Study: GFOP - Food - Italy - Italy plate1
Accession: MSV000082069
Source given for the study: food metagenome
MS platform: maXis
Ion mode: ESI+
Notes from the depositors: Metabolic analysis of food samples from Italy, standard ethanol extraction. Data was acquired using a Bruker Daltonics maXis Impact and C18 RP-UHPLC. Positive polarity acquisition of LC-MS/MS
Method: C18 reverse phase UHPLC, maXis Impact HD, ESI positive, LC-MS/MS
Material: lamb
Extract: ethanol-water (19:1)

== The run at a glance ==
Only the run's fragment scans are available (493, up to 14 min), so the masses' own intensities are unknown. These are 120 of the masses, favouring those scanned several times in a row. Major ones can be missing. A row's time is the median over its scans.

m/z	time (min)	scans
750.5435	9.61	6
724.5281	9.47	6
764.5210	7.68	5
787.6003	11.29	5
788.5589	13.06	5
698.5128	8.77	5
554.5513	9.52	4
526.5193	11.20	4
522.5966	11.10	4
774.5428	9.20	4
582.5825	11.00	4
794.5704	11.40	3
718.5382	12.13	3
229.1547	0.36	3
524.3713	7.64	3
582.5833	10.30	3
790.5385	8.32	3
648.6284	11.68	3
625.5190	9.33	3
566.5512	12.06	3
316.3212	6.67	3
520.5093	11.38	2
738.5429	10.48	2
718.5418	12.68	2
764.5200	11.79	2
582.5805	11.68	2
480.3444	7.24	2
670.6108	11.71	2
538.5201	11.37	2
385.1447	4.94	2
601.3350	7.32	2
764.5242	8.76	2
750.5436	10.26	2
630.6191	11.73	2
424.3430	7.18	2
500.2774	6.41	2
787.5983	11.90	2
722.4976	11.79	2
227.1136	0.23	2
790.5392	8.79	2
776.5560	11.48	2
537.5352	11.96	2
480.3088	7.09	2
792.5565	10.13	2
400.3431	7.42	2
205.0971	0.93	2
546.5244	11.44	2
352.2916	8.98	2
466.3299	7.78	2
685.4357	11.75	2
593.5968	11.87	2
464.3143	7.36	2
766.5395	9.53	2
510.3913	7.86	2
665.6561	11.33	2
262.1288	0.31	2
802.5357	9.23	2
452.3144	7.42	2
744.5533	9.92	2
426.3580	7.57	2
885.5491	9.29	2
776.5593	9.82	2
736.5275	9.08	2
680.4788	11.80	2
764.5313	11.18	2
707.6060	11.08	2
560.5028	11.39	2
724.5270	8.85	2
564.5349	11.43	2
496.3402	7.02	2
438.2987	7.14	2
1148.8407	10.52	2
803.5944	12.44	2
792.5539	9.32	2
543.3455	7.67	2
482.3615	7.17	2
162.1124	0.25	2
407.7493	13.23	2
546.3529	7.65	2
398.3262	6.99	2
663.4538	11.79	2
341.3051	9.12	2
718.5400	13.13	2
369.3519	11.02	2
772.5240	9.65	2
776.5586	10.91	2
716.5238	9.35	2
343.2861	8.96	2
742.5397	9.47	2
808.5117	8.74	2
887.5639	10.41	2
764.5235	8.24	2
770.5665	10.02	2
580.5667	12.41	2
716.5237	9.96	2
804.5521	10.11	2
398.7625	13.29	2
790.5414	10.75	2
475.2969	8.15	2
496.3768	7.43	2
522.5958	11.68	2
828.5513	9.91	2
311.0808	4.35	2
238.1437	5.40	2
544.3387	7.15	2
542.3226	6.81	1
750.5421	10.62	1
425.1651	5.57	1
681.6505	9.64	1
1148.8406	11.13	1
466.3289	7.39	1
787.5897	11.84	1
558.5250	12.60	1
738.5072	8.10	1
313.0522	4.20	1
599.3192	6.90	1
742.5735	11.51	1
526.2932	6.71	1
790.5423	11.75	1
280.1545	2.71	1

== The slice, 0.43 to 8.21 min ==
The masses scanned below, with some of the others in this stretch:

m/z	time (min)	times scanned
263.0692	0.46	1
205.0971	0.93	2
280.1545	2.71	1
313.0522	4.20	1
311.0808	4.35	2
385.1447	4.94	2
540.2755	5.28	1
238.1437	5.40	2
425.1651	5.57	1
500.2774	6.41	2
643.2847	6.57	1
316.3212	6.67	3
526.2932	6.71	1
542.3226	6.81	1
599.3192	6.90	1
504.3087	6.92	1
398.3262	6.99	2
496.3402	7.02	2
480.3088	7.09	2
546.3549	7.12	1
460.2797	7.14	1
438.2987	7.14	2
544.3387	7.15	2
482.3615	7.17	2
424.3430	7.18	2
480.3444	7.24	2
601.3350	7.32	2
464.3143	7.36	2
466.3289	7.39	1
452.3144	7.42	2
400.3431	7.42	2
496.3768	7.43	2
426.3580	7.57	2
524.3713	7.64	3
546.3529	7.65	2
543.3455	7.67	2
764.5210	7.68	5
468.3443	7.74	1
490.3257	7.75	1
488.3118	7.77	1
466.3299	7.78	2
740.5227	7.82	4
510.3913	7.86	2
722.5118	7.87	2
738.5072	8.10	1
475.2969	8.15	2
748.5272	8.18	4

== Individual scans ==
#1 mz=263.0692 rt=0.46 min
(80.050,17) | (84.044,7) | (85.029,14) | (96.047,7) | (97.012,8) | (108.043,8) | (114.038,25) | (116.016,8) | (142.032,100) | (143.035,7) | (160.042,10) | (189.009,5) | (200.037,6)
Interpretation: Ion C9H15N2O5S+, likely [M+H]+ of C9H14N2O5S; structure open.
Peaks: 80.050 C5H6N+ | 84.044 C4H6NO+ | 85.029 C4H5O2+ | 114.038 C5H8NS+ | 116.016 C4H6NOS+ | 142.032 C6H8NOS+ | 160.042 C6H10NO2S+ | 200.037 C8H10NO3S+ (loss of CH5NO2)

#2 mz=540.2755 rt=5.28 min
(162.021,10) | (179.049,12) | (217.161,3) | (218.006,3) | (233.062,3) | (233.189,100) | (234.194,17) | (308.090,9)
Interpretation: Ion C26H42N3O7S+, likely [M+H]+ of C26H41N3O7S; structure open. Likely class: Carboxylic acids and derivatives.
Peaks: 162.021 C5H8NO3S+ | 233.189 C16H25O+

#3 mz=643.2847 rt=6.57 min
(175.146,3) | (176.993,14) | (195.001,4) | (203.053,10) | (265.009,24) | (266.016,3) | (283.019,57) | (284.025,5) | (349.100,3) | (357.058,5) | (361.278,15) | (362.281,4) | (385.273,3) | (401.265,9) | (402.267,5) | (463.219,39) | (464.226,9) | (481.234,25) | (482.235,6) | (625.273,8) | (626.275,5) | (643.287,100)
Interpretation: A weak lead: LPI 20:4, C29H49O12P, [M+Na]+.
Peaks: 176.993 C3H7NaO5P+ | 203.053 C6H12NaO6+ | 265.009 C6H11NaO8P+ | 283.019 C6H13NaO9P+ | 357.058 C11H18O11P+ | 481.234 C23H39NaO7P+ | 625.273 C29H47NaO11P+ (loss of H2O) | 643.287 precursor

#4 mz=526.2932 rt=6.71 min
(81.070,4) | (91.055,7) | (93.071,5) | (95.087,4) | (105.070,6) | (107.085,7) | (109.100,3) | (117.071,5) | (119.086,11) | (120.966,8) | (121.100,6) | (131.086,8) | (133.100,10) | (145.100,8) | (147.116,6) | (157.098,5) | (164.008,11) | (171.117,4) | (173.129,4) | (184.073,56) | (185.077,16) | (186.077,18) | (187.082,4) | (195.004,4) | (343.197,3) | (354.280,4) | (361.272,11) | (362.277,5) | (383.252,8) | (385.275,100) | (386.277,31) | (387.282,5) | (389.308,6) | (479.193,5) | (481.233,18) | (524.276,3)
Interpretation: Ion formula C27H45NO7P+; adduct and structure open. Likely class: Glycerophospholipids. A better scan would help confirm this.
Peaks: 91.055 C7H7+ | 93.071 C7H9+ | 105.070 C8H9+ | 107.085 C8H11+ | 117.071 C9H9+ | 119.086 C9H11+ | 121.100 C9H13+ | 131.086 C10H11+ | 147.116 C11H15+ | 171.117 C13H15+ | 354.280 C24H36NO+ | 385.275 C25H37O3+ | 481.233 C25H38O7P+ (loss of C2H7N)

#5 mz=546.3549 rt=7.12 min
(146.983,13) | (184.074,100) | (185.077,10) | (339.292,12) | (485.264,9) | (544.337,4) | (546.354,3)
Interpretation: Ion C28H53NO7P+, likely [M+H]+ of C28H52NO7P; structure open. Likely class: Glycerophospholipids. A better scan would help confirm this.

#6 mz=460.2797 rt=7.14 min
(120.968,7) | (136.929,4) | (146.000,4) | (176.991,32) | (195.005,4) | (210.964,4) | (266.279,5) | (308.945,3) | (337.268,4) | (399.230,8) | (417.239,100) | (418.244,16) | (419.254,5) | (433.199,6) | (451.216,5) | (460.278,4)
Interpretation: A weak lead: LPE O-16:1, C21H44NO6P, [M+Na]+.
Peaks: 120.968 C2H2O4P+ | 417.239 C19H39NaO6P+ (loss of C2H5N) | 460.278 precursor

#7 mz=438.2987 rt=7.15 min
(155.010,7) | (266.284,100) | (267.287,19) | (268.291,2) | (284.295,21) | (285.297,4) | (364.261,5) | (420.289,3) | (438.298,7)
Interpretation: Appears at about the same time as scan 6, and together they fit one molecule, C21H44NO6P, as [M+Na]+ there and [M+H]+ here. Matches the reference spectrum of LPE O-16:1: C21H44NO6P, ion [M+H]+.
Peaks: 155.010 C3H8O5P+ | 266.284 C18H36N+ | 284.295 C18H38NO+ | 364.261 C18H39NO4P+ (loss of C3H6O2) | 420.289 C21H43NO5P+ (loss of H2O) | 438.298 precursor

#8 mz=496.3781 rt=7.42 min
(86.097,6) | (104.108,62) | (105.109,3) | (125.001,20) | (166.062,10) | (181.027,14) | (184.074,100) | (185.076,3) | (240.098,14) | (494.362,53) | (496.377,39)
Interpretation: Likely the lipid LPC O-17:0 (C25H54NO6P, [M+H]+).
Peaks: 86.097 C5H12N+ | 125.001 C2H6O4P+ | 166.062 C5H13NO3P+ | 240.098 C8H19NO5P+ | 496.377 precursor

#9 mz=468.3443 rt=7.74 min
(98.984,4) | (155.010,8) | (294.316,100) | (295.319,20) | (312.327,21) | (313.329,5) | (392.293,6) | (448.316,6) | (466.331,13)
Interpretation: Likely the lipid LPE O-18:0 (C23H50NO6P, [M+H]+).
Peaks: 98.984 H4O4P+ | 155.010 C3H8O5P+ | 294.316 C20H40N+ | 312.327 C20H42NO+ | 392.293 C20H43NO4P+ (loss of C3H8O2)

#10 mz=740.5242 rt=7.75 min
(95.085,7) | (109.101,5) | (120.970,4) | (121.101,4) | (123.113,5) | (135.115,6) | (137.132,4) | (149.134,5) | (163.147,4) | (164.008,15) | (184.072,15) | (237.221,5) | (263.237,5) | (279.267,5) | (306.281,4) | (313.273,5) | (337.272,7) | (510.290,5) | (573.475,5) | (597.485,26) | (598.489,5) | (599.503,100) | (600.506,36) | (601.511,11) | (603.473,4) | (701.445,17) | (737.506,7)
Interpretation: Ion formula C41H75NO8P+; adduct and structure open.
Peaks: 95.085 C7H11+ | 109.101 C8H13+ | 121.101 C9H13+ | 137.132 C10H17+ | 163.147 C12H19+ | 237.221 C16H29O+ | 263.237 C18H31O+ | 313.273 C19H37O3+ | 597.485 C32H70O7P+ | 599.503 C39H67O4+ | 603.473 C34H68O6P+

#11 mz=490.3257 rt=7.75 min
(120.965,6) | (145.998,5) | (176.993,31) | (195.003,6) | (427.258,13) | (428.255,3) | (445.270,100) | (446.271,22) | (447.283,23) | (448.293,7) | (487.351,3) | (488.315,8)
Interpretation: Comes out with scan 9, and the two masses fit one molecule, C23H50NO6P, as [M+H]+ there and [M+Na]+ here. A weak lead: LPE O-18:0, C23H50NO6P, [M+Na]+.
Peaks: 145.998 C2H6NNaO3P+ | 176.993 C3H7NaO5P+ | 195.003 C3H9NaO6P+ | 445.270 C21H43NaO6P+ (loss of C2H7N) | 447.283 C21H45NaO6P+ (loss of C2H5N)

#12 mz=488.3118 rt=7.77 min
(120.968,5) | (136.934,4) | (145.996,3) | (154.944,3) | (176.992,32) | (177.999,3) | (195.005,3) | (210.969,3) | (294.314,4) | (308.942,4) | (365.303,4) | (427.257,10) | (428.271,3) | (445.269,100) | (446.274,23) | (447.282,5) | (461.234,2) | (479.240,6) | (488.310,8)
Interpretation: [M+Na]+ of LPE O-18:1, C23H48NO6P. Another ion of the same compound would help confirm this.
Peaks: 120.968 C2H2O4P+ | 176.992 C3H7NaO5P+ | 365.303 C21H42NaO3+ | 427.257 C21H41NaO5P+ (loss of C2H7NO) | 445.269 C21H43NaO6P+ (loss of C2H5N) | 488.310 precursor

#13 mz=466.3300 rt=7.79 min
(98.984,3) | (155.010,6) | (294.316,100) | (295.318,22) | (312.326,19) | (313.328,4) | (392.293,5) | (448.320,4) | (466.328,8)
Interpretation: Elutes with scan 12, and the two masses fit one molecule, C23H48NO6P, as [M+Na]+ there and [M+H]+ here. The ion is then C23H49NO6P+.
Peaks: 155.010 C3H8O5P+ | 294.316 C20H40N+ | 312.326 C20H42NO+ | 392.293 C20H43NO4P+ (loss of C3H6O2) | 466.328 precursor
Candidates for C23H48NO6P [M+H]+, with the chance of each: CCCCCCCCC=CCCCCCCCCNCCOP(=O)(O)OCC(O)CO (in silico) (9%) | none of these (91%)

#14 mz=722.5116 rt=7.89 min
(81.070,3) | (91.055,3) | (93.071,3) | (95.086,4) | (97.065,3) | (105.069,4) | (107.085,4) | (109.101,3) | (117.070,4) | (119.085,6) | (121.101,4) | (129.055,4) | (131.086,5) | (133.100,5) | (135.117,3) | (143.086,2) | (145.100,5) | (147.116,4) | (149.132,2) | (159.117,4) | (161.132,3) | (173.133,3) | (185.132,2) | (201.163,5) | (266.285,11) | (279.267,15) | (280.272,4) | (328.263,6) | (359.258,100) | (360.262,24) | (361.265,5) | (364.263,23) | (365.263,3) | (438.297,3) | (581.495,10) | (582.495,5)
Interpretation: A weak lead: PE O-36:6, C41H72NO7P, [M+H]+.
Peaks: 95.086 C7H11+ | 105.069 C8H9+ | 117.070 C9H9+ | 119.085 C9H11+ | 131.086 C10H11+ | 133.100 C10H13+ | 266.285 C18H36N+ | 279.267 C19H35O+ | 328.263 C22H34NO+ | 359.258 C23H35O3+ | 581.495 C39H65O3+

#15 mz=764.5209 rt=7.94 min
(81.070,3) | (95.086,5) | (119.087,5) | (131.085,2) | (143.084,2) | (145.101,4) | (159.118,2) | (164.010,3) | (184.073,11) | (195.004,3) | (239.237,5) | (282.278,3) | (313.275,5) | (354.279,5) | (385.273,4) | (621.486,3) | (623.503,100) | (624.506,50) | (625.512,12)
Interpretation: Ion formula C43H75NO8P+; adduct and structure open.
Peaks: 95.086 C7H11+ | 145.101 C11H13+ | 239.237 C16H31O+ | 313.275 C19H37O3+ | 354.279 C24H36NO+ | 623.503 C41H67O4+

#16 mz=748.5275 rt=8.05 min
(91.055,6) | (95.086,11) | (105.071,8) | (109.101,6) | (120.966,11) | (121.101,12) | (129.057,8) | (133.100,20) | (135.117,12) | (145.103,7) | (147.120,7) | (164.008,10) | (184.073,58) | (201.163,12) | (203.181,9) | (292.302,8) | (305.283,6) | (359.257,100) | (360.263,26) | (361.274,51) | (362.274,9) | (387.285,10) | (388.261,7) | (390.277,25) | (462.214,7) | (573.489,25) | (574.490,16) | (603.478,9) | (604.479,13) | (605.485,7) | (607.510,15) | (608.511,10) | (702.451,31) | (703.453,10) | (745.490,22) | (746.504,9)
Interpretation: Ion formula C43H75NO7P+; adduct and structure open.
Peaks: 91.055 C7H7+ | 95.086 C7H11+ | 109.101 C8H13+ | 121.101 C9H13+ | 135.117 C10H15+ | 201.163 C15H21+ | 305.283 C21H37O+ | 359.257 C23H35O3+ | 361.274 C23H37O3+ | 388.261 C20H39NO4P+ | 573.489 C37H65O4+ | 603.478 C41H63O3+ | 607.510 C41H67O3+

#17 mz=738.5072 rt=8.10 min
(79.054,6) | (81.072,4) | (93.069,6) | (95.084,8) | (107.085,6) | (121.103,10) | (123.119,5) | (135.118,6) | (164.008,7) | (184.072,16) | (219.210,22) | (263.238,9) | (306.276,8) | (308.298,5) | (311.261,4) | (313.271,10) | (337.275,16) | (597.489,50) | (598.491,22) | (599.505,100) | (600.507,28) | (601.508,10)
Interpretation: Best ion formula, uncertain: C41H73NO8P+.
Peaks: 79.054 C6H7+ | 93.069 C7H9+ | 107.085 C8H11+ | 219.210 C16H27+ | 263.238 C18H31O+ | 337.275 C21H37O3+ | 597.489 C39H65O4+ | 599.505 C39H67O4+

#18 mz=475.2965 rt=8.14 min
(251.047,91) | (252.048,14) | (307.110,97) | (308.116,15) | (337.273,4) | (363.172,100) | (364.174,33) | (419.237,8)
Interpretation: Ion C28H44O4P+, likely [M+H]+ of C28H43O4P; structure open.
Peaks: 251.047 C12H12O4P+ | 307.110 C16H20O4P+ | 363.172 C20H28O4P+

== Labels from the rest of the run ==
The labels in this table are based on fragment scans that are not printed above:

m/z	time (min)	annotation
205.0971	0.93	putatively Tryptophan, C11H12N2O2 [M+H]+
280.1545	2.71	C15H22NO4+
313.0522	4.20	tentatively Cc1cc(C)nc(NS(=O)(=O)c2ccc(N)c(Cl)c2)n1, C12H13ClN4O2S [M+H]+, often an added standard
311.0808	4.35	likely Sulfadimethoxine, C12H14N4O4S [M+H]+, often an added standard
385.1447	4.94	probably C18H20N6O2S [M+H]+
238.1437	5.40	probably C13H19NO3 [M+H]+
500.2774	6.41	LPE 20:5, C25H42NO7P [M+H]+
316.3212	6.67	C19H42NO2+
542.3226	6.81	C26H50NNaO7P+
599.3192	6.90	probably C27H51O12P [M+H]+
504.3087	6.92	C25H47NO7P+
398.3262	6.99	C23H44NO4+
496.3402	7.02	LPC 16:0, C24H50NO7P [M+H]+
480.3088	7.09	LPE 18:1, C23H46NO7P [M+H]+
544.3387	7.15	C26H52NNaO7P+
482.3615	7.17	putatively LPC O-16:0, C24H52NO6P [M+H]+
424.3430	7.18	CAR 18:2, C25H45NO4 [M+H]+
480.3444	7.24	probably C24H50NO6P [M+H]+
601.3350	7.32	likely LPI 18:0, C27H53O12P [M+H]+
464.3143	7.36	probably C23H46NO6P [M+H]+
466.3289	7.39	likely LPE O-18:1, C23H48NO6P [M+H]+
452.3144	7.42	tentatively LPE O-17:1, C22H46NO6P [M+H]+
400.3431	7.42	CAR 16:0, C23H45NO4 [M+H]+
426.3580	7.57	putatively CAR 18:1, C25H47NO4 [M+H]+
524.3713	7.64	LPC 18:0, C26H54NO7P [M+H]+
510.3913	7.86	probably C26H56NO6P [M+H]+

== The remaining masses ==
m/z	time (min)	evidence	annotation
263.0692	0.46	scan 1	probably C9H14N2O5S [M+H]+
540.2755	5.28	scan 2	probably C26H41N3O7S [M+H]+
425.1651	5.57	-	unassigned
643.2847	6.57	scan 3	tentatively LPI 20:4, C29H49O12P [M+Na]+
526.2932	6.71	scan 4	probably C27H45NO7P+
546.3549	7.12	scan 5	probably C28H52NO7P [M+H]+
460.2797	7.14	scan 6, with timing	probably [M+Na]+ of the molecule that gives 438.2987 (putatively LPE O-16:1)
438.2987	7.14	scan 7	putatively LPE O-16:1, C21H44NO6P [M+H]+
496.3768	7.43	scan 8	likely LPC O-17:0, C25H54NO6P [M+H]+
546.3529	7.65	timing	probably [M+Na]+ of the molecule that gives 524.3713 (LPC 18:0)
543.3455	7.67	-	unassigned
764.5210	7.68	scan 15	C43H75NO8P+
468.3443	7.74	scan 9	likely LPE O-18:0, C23H50NO6P [M+H]+
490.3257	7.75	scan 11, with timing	probably [M+Na]+ of the molecule that gives 468.3443 (likely LPE O-18:0)
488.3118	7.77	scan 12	likely LPE O-18:1, C23H48NO6P [M+Na]+
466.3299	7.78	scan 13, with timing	probably [M+H]+ of the molecule that gives 488.3118 (likely LPE O-18:1)
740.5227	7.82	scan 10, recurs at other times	C41H75NO8P+ (perhaps background, or a peak's tail)
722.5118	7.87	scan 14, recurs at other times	tentatively PE O-36:6, C41H72NO7P [M+H]+ (perhaps background, or a peak's tail)
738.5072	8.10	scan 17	tentatively C41H73NO8P+
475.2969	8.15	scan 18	probably C28H43O4P [M+H]+
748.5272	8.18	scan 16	C43H75NO7P+

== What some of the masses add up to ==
- At 7.14 min, 2 masses probably come from one molecule, putatively LPE O-16:1 (C21H44NO6P): 438.2987 [M+H]+ and 460.2797 [M+Na]+.
- At 7.64 min, 2 masses probably come from one molecule, LPC 18:0 (C26H54NO7P): 524.3713 [M+H]+ and 546.3529 [M+Na]+.
- At 7.74 min, 2 masses probably come from one molecule, likely LPE O-18:0 (C23H50NO6P): 468.3443 [M+H]+ and 490.3257 [M+Na]+.
- At 7.77 min, 2 masses probably come from one molecule, likely LPE O-18:1 (C23H48NO6P): 488.3118 [M+Na]+ and 466.3299 [M+H]+.